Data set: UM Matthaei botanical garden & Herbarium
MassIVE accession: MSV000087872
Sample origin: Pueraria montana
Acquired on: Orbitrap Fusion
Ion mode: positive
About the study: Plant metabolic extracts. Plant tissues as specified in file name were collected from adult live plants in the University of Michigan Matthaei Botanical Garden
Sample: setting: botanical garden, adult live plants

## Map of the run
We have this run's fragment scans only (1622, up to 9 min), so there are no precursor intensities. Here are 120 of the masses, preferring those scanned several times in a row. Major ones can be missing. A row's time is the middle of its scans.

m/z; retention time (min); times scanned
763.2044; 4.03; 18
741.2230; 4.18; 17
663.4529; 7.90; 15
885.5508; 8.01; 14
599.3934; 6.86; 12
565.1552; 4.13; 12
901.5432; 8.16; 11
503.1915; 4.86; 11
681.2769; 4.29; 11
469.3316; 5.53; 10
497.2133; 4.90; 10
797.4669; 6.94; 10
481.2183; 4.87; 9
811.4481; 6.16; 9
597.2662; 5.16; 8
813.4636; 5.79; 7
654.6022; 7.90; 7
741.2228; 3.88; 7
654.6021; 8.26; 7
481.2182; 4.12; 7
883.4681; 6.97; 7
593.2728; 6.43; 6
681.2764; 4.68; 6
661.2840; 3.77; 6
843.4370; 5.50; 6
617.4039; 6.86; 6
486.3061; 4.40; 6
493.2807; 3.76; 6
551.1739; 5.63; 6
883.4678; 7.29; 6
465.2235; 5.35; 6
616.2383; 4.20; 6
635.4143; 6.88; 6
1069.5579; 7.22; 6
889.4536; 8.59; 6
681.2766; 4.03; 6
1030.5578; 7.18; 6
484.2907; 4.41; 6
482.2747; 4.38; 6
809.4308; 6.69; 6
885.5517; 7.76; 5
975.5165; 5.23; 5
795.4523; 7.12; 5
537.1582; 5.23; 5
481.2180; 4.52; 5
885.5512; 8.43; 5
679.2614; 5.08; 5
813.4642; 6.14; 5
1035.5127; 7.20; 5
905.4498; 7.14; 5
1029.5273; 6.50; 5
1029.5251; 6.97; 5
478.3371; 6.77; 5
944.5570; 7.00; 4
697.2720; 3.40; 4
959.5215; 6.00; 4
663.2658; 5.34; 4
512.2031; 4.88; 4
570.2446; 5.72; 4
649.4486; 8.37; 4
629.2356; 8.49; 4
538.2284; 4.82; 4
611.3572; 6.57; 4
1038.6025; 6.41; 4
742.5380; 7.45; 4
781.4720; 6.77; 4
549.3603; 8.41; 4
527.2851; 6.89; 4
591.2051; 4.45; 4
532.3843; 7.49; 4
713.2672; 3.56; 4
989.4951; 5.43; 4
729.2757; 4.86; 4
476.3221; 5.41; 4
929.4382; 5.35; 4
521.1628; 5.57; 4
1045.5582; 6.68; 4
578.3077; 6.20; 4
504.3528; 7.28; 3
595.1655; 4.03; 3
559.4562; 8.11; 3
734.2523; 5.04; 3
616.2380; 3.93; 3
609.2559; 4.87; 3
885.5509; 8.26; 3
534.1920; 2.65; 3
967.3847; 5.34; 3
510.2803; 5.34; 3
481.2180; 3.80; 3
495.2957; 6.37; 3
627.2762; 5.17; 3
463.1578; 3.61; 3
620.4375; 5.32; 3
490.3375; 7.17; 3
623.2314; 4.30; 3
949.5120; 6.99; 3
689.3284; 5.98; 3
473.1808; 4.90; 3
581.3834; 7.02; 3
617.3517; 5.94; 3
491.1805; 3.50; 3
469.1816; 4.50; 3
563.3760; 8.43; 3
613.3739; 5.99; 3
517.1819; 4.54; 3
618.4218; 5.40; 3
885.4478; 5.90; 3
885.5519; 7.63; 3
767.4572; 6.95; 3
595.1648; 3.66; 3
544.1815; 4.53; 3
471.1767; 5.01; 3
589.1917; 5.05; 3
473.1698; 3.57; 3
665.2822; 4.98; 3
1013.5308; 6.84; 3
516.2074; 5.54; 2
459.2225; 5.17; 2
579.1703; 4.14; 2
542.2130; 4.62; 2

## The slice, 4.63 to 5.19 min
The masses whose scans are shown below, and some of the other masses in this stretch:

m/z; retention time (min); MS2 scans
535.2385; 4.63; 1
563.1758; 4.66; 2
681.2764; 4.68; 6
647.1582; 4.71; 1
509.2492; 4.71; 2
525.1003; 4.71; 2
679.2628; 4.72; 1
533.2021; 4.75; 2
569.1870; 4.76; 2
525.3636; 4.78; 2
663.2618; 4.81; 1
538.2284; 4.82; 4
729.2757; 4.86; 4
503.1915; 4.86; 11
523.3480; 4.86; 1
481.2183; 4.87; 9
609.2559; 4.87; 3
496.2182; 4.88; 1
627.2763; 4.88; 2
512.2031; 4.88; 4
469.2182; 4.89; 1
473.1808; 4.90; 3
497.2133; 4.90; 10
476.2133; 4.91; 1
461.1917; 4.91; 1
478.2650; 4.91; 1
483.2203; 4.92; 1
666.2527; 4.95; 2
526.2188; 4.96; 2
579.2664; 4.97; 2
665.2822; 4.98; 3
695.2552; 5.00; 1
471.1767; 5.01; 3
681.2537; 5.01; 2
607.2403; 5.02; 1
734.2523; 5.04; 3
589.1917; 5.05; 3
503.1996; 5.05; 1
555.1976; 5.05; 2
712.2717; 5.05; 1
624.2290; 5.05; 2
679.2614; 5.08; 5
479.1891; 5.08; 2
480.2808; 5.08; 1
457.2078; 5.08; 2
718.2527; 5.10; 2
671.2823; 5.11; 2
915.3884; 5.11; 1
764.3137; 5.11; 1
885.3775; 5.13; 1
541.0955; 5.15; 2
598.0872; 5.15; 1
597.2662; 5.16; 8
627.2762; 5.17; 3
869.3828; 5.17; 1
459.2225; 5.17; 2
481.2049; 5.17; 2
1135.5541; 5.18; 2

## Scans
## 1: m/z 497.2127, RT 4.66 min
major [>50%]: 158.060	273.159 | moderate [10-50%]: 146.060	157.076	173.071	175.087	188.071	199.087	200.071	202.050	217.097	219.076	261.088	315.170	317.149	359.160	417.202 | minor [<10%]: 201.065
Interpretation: Neutral losses: C6H12O6 to 317.149. Candidate ion formulas, none certain: C23H33N2O10+ 0.77. Top candidate: [M+H]+ of C23H32N2O10. Under C23H33N2O10+: assigned product ions: 417.202 C22H29N2O6+, 359.160 C19H23N2O5+, 317.149 C17H21N2O4+, 315.170 C18H23N2O3+, 273.159 C16H21N2O2+, 261.088 C13H13N2O4+, 219.076 C11H11N2O3+, 217.097 C12H13N2O2+, 202.050 C11H8NO3+, 201.065 C11H9N2O2+, 200.071 C12H10NO2+, 199.087 C12H11N2O+, 188.071 C11H10NO2+, 175.087 C10H11N2O+, 173.071 C10H9N2O+, 158.060 C10H8NO+, 157.076 C10H9N2+, 146.060 C9H8NO+. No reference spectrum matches.

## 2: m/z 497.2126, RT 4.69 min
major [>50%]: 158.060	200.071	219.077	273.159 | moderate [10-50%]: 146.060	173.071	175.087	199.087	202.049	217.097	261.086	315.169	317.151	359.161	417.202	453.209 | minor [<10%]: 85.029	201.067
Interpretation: Neutral losses: C6H12O6 to 317.151. Candidate ion formulas, none certain: C23H33N2O10+ 0.57. Under C23H33N2O10+: fragments: 417.202 C22H29N2O6+, 359.161 C19H23N2O5+, 317.151 C17H21N2O4+, 273.159 C16H21N2O2+, 261.086 C13H13N2O4+, 219.077 C11H11N2O3+, 217.097 C12H13N2O2+, 202.049 C11H8NO3+, 201.067 C11H9N2O2+, 200.071 C12H10NO2+, 199.087 C12H11N2O+, 175.087 C10H11N2O+, 173.071 C10H9N2O+, 158.060 C10H8NO+, 146.060 C9H8NO+, 85.029 C4H5O2+. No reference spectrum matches.

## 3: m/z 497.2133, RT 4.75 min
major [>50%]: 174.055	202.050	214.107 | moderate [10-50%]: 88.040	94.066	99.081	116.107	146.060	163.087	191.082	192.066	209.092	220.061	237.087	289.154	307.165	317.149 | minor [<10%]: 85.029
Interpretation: Neutral losses: C6H12O6 to 317.149. Candidate ion formulas, none certain: C23H33N2O10+ 0.51. Under C23H33N2O10+: fragment formulas: 317.149 C17H21N2O4+, 307.165 C16H23N2O4+, 289.154 C16H21N2O3+, 237.087 C11H13N2O4+, 220.061 C11H10NO4+, 214.107 C10H16NO4+, 209.092 C10H13N2O3+, 202.050 C11H8NO3+, 192.066 C10H10NO3+, 191.082 C10H11N2O2+, 174.055 C10H8NO2+, 163.087 C9H11N2O+, 146.060 C9H8NO+, 116.107 C6H14NO+, 99.081 C6H11O+, 94.066 C6H8N+, 88.040 C3H6NO2+, 85.029 C4H5O2+. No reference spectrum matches.

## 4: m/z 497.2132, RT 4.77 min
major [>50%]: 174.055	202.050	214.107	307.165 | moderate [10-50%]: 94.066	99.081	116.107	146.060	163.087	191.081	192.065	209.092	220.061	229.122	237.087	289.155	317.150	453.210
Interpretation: Neutral losses: C6H12O6 to 317.150. Candidate ion formulas, none certain: C23H33N2O10+ 0.61. Under C23H33N2O10+: assigned ions: 317.150 C17H21N2O4+, 307.165 C16H23N2O4+, 289.155 C16H21N2O3+, 237.087 C11H13N2O4+, 229.122 C15H17O2+, 220.061 C11H10NO4+, 214.107 C10H16NO4+, 209.092 C10H13N2O3+, 202.050 C11H8NO3+, 192.065 C10H10NO3+, 191.081 C10H11N2O2+, 174.055 C10H8NO2+, 163.087 C9H11N2O+, 146.060 C9H8NO+, 116.107 C6H14NO+, 99.081 C6H11O+, 94.066 C6H8N+. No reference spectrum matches.

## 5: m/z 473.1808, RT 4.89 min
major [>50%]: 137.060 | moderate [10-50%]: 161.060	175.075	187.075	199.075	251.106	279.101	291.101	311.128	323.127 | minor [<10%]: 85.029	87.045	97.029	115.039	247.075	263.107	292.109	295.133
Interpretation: Composition C25H29O9+; not identified further.
Annotated peaks: 323.127 C20H19O4+ (C5H10O5 lost); 311.128 C19H19O4+ (C6H10O5 lost); 291.101 C19H15O3+ (C6H14O6 lost); 279.101 C18H15O3+ (C7H14O6 lost); 251.106 C17H15O2+; 199.075 C13H11O2+; 187.075 C12H11O2+; 175.075 C11H11O2+; 161.060 C10H9O2+; 137.060 C8H9O2+

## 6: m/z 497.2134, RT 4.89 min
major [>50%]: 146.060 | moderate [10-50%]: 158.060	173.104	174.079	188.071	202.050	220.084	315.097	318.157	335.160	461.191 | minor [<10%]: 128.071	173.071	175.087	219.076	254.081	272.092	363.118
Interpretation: Neutral losses: 2 H2O to 461.191, C6H10O5 to 335.160. Small ions: 128.071 C6H10NO2+. Candidate ion formulas, none certain: C23H33N2O10+ 0.30. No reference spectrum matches.

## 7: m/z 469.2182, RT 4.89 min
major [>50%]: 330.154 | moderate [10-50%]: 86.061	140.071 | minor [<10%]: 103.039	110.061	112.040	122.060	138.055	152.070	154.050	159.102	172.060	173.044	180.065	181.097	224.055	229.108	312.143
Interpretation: Candidate ion formulas, none certain: C22H33N2O9+ 0.80. Top candidate: [M+H]+ of C22H32N2O9. Under C22H33N2O9+: assigned ions: 330.154 C15H24NO7+, 181.097 C9H13N2O2+, 159.102 C8H15O3+, 154.050 C7H8NO3+, 140.071 C7H10NO2+, 138.055 C7H8NO2+, 122.060 C7H8NO+, 103.039 C4H7O3+, 86.061 C4H8NO+. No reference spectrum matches.

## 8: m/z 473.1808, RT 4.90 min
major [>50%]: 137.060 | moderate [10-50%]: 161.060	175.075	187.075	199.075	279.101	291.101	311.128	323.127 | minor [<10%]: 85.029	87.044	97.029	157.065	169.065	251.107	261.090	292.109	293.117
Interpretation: Composition C25H29O9+; not identified further.
Annotated peaks: 323.127 C20H19O4+ (C5H10O5 lost); 311.128 C19H19O4+ (C6H10O5 lost); 293.117 C19H17O3+ (C6H12O6 lost); 291.101 C19H15O3+ (C6H14O6 lost); 279.101 C18H15O3+ (C7H14O6 lost); 261.090 C18H13O2+; 251.107 C17H15O2+; 199.075 C13H11O2+; 187.075 C12H11O2+; 175.075 C11H11O2+; 169.065 C12H9O+; 161.060 C10H9O2+; 157.065 C11H9O+; 137.060 C8H9O2+; 97.029 C5H5O2+; 85.029 C4H5O2+

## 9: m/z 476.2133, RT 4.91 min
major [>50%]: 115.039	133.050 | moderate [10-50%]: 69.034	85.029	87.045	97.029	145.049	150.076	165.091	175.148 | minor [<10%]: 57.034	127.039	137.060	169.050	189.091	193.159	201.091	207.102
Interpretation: Level 3: related to the [M+NH4]+ ion of a known compound, CC(C)=CCc1cc(OC2OC(COC3OCC(O)(CO)C3O)C(O)C(O)C2O)ccc1O, with -CH2 (-14.0157 Da). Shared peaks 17, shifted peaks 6. So [M+NH4]+ of C21H30O11. Likely change: one CH2 fewer (demethylated form or lower homolog). The formula is firmer than the structure.
Annotated peaks: 207.102 C12H15O3+; 189.091 C12H13O2+; 169.050 C8H9O4+; 165.091 C10H13O2+; 150.076 C5H12NO4+; 145.049 C6H9O4+; 133.050 C5H9O4+; 127.039 C6H7O3+; 115.039 C5H7O3+; 97.029 C5H5O2+; 87.045 C4H7O2+; 85.029 C4H5O2+; 69.034 C4H5O+; 57.034 C3H5O+

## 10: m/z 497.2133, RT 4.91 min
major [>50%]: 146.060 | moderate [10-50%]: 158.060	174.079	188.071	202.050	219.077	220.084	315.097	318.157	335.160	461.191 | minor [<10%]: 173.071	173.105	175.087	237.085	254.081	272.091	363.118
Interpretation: Neutral losses: 2 H2O to 461.191, C6H10O5 to 335.160. Candidate ion formulas, none certain: C23H33N2O10+ 0.29. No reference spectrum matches.

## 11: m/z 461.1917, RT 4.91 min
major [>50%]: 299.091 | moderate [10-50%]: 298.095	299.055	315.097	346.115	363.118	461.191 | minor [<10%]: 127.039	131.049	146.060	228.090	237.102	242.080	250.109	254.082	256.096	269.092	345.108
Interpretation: Ion formula probably C23H29N2O8+. This scan alone may not settle the call.
Annotated peaks: 461.191 C23H29N2O8+ (precursor); 363.118 C17H19N2O7+ (C6H10O lost); 346.115 C17H18N2O6+•; 315.097 C16H15N2O5+ (C7H14O3 lost); 299.091 C17H15O5+ (C6H14N2O3 lost); 299.055 C16H11O6+ (C7H18N2O2 lost); 298.095 C16H14N2O4+•; 254.082 C15H12NO3+; 237.102 C15H13N2O+; 146.060 C9H8NO+; 127.039 C6H7O3+

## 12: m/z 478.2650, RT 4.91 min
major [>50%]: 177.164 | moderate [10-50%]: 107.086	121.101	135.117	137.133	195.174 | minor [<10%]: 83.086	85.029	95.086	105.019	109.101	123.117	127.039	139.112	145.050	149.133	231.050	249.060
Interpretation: Ion C22H40NO10+, likely [M+NH4]+ of C22H36O10; structure open.
Annotated peaks: 195.174 C13H23O+; 177.164 C13H21+; 149.133 C11H17+; 145.050 C6H9O4+; 137.133 C10H17+; 135.117 C10H15+; 127.039 C6H7O3+; 121.101 C9H13+; 107.086 C8H11+; 105.019 C3H5O4+; 95.086 C7H11+

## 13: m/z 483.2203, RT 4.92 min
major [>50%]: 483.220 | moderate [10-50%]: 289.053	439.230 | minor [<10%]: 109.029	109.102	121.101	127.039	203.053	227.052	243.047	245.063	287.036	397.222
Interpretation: Appears at about the same time as scan 12, and the two masses fit one molecule, C22H36O10, as [M+NH4]+ there and [M+Na]+ here. So this ion is probably C22H36NaO10+.
Annotated peaks: 483.220 C22H36NaO10+ (precursor); 439.230 C21H36NaO8+ (CO2 lost); 289.053 C9H14NaO9+ (C13H22O lost); 287.036 C9H12NaO9+ (C13H24O lost); 245.063 C8H14NaO7+

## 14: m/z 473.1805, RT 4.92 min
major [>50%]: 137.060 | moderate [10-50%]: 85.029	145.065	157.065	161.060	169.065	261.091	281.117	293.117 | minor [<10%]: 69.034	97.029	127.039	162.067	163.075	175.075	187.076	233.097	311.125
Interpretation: Composition C25H29O9+; not identified further.
Annotated peaks: 293.117 C19H17O3+ (C6H12O6 lost); 281.117 C18H17O3+ (C7H12O6 lost); 261.091 C18H13O2+; 233.097 C17H13O+; 175.075 C11H11O2+; 169.065 C12H9O+; 161.060 C10H9O2+; 157.065 C11H9O+; 145.065 C10H9O+; 137.060 C8H9O2+; 127.039 C6H7O3+; 97.029 C5H5O2+; 85.029 C4H5O2+; 69.034 C4H5O+

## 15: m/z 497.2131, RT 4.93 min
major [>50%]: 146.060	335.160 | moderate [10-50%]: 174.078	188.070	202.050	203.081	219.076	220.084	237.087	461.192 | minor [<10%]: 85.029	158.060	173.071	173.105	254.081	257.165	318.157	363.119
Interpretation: Neutral losses: 2 H2O to 461.192, C6H10O5 to 335.160. Small ions: 85.029 C4H5O2+. Candidate ion formulas, none certain: C23H33N2O10+ 0.37. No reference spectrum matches.

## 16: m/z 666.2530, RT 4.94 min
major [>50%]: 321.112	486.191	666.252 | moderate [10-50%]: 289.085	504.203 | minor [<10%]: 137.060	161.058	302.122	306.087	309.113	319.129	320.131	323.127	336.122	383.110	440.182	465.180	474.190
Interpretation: Ion formula probably C35H40NO12+.
Annotated peaks: 666.252 C35H40NO12+ (precursor); 504.203 C29H30NO7+ (C6H10O5 lost); 486.191 C29H28NO6+ (C6H12O6 lost); 474.190 C28H28NO6+ (C7H12O6 lost); 336.122 C20H18NO4+; 321.112 C20H17O4+; 289.085 C19H13O3+; 137.060 C8H9O2+

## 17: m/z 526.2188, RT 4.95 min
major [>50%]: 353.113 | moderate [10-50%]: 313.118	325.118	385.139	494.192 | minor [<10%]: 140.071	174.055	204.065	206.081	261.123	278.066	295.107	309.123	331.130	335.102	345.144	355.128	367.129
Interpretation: Ion formula probably C27H32N3O8+.
Annotated peaks: 494.192 C26H28N3O7+ (CH4O lost); 385.139 C20H21N2O6+ (C7H11NO2 lost); 355.128 C19H19N2O5+ (C8H13NO3 lost); 353.113 C19H17N2O5+ (C8H15NO3 lost); 335.102 C19H15N2O4+ (C8H17NO4 lost); 325.118 C18H17N2O4+; 313.118 C17H17N2O4+; 309.123 C18H17N2O3+; 140.071 C7H10NO2+

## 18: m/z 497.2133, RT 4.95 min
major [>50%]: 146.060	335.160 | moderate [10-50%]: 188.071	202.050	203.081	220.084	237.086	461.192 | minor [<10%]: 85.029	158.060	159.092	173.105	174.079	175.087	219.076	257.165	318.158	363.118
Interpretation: Neutral losses: 2 H2O to 461.192, C6H10O5 to 335.160. Small ions: 159.092 C10H11N2+, 85.029 C4H5O2+. Candidate ion formulas, none certain: C23H33N2O10+ 0.27. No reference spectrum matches.

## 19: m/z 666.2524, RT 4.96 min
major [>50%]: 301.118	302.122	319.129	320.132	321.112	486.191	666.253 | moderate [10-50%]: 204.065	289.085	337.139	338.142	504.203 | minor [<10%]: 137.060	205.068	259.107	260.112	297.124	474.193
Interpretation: Ion formula probably C35H40NO12+. This scan alone may not settle the call.

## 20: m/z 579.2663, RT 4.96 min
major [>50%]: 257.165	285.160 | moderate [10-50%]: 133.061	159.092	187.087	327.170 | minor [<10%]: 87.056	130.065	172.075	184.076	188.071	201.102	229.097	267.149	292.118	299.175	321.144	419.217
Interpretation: Small ions: 159.092 C10H11N2+, 130.065 C9H8N+. Formula: undetermined. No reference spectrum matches.

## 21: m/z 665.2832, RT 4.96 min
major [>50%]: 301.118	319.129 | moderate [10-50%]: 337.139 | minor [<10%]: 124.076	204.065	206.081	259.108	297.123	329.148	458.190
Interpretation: Ion formula probably C34H41N4O10+. This scan alone may not settle the call.
Annotated peaks: 337.139 C16H21N2O6+; 319.129 C16H19N2O5+; 301.118 C16H17N2O4+; 297.123 C17H17N2O3+; 259.108 C14H15N2O3+; 206.081 C11H12NO3+; 204.065 C11H10NO3+; 124.076 C7H10NO+

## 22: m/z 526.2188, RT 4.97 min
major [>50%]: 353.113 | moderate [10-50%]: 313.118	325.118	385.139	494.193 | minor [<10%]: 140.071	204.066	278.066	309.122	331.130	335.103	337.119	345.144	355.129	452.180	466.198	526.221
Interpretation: Ion formula probably C27H32N3O8+.
Annotated peaks: 526.221 C27H32N3O8+ (precursor); 494.193 C26H28N3O7+ (CH4O lost); 385.139 C20H21N2O6+ (C7H11NO2 lost); 355.129 C19H19N2O5+ (C8H13NO3 lost); 353.113 C19H17N2O5+ (C8H15NO3 lost); 335.103 C19H15N2O4+ (C8H17NO4 lost); 325.118 C18H17N2O4+; 313.118 C17H17N2O4+; 309.122 C18H17N2O3+; 140.071 C7H10NO2+

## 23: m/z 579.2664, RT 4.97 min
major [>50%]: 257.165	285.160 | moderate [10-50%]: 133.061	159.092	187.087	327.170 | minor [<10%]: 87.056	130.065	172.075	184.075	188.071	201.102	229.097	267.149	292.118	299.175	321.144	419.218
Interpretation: Small ions: 159.092 C10H11N2+, 130.065 C9H8N+. Formula: undetermined. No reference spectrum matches.

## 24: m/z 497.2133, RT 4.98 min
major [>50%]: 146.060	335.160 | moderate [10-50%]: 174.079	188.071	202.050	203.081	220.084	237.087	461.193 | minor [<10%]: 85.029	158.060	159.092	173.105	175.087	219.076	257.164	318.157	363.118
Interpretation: Neutral losses: 2 H2O to 461.193, C6H10O5 to 335.160. Small ions: 159.092 C10H11N2+, 85.029 C4H5O2+. Candidate ion formulas, none certain: C23H33N2O10+ 0.32. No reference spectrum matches.

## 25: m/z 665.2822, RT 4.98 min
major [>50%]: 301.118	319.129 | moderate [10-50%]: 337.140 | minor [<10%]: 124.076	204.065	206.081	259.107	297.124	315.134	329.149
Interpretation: Ion formula probably C34H41N4O10+. This scan alone may not settle the call.
Annotated peaks: 337.140 C16H21N2O6+; 319.129 C16H19N2O5+; 301.118 C16H17N2O4+; 297.124 C17H17N2O3+; 259.107 C14H15N2O3+; 206.081 C11H12NO3+; 204.065 C11H10NO3+; 124.076 C7H10NO+

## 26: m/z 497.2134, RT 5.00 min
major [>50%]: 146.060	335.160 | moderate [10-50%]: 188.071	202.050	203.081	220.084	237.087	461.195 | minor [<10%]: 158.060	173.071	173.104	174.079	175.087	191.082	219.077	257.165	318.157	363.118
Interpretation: Neutral losses: C6H10O5 to 335.160. Candidate ion formulas, none certain: C23H33N2O10+ 0.36; C24H37N2O5S2+ 0.08. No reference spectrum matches.

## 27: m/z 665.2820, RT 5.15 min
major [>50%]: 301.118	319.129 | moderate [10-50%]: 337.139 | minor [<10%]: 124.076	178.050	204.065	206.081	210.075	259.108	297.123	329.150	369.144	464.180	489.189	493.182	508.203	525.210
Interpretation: Ion formula probably C33H45O14+. Another ion of the same compound would help confirm this. Much of the strong signal is not assigned to this ion.

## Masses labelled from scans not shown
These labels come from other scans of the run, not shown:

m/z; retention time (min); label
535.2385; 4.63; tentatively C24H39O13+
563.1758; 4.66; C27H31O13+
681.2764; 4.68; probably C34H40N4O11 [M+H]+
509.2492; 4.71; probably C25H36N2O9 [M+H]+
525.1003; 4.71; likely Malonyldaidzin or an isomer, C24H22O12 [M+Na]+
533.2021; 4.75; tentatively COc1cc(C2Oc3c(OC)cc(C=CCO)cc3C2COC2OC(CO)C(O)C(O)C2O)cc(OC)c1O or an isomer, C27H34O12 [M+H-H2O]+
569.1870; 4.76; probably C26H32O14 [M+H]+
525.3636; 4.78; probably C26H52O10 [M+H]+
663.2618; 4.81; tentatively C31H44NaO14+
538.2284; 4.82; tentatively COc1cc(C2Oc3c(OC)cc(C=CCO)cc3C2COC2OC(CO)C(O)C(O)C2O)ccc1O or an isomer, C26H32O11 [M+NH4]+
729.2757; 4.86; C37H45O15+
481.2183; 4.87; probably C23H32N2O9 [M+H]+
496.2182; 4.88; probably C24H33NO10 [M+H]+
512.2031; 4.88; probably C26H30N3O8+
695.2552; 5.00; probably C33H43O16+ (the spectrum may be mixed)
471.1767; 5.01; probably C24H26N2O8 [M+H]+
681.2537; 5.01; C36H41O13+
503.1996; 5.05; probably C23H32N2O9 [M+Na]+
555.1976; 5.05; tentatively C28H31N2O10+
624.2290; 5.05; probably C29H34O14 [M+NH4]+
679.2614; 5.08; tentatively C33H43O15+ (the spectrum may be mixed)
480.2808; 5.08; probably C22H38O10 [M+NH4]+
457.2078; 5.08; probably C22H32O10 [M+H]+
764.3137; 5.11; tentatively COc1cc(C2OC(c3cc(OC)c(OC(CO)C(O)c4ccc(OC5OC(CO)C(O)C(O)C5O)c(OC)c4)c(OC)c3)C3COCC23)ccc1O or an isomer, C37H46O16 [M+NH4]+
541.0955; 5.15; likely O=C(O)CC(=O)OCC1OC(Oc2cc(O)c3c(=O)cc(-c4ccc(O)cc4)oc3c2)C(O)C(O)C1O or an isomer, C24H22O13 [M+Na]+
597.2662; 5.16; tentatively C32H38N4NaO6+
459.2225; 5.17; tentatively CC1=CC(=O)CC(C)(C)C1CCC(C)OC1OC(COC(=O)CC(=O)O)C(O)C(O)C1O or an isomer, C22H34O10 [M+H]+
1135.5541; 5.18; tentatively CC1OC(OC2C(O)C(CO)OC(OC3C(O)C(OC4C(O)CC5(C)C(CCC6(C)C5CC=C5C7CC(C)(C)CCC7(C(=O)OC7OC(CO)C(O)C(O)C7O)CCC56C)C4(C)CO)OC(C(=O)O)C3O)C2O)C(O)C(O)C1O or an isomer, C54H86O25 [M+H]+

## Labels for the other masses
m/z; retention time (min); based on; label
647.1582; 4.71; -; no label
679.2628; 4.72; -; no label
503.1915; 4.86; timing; probably [M+H-H2O]+ of the molecule that gives 538.2284 (C26H32O11)
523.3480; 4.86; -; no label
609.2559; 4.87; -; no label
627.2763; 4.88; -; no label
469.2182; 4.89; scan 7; no label
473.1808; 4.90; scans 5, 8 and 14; C25H29O9+
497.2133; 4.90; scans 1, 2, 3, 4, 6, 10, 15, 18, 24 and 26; no label
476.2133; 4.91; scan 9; probably C21H30O11 [M+NH4]+
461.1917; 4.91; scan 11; tentatively C23H29N2O8+
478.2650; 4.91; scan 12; probably C22H36O10 [M+NH4]+
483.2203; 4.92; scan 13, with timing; probably [M+Na]+ of the molecule that gives 478.2650 (C22H36O10)
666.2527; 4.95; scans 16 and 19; tentatively C35H40NO12+
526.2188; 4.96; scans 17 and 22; tentatively C27H32N3O8+
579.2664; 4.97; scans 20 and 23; no label
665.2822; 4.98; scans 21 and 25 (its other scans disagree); tentatively C34H41N4O10+
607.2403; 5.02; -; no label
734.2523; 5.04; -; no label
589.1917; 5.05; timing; probably [M+H-H2O]+ of the molecule that gives 624.2290 (C29H34O14)
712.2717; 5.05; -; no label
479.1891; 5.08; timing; probably [M+Na]+ of the molecule that gives 457.2078 (C22H32O10)
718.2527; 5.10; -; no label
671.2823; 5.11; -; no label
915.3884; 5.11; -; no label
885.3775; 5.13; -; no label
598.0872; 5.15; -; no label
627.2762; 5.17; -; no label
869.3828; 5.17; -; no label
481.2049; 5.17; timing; probably [M+Na]+ of the molecule that gives 459.2225 (C22H34O10)

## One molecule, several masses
- At 4.82 min, 2 masses probably come from one molecule, tentatively COc1cc(C2Oc3c(OC)cc(C=CCO)cc3C2COC2OC(CO)C(O)C(O)C2O)ccc1O or an isomer (C26H32O11): 538.2284 [M+NH4]+ and 503.1915 [M+H-H2O]+.
- At 4.91 min, 2 masses probably come from one molecule, C22H36O10: 478.2650 [M+NH4]+ and 483.2203 [M+Na]+.
- At 5.05 min, 2 masses probably come from one molecule, C29H34O14: 624.2290 [M+NH4]+ and 589.1917 [M+H-H2O]+.
- At 5.08 min, 2 masses probably come from one molecule, C22H32O10: 457.2078 [M+H]+ and 479.1891 [M+Na]+.
- At 5.17 min, 2 masses probably come from one molecule, tentatively CC1=CC(=O)CC(C)(C)C1CCC(C)OC1OC(COC(=O)CC(=O)O)C(O)C(O)C1O or an isomer (C22H34O10): 459.2225 [M+H]+ and 481.2049 [M+Na]+.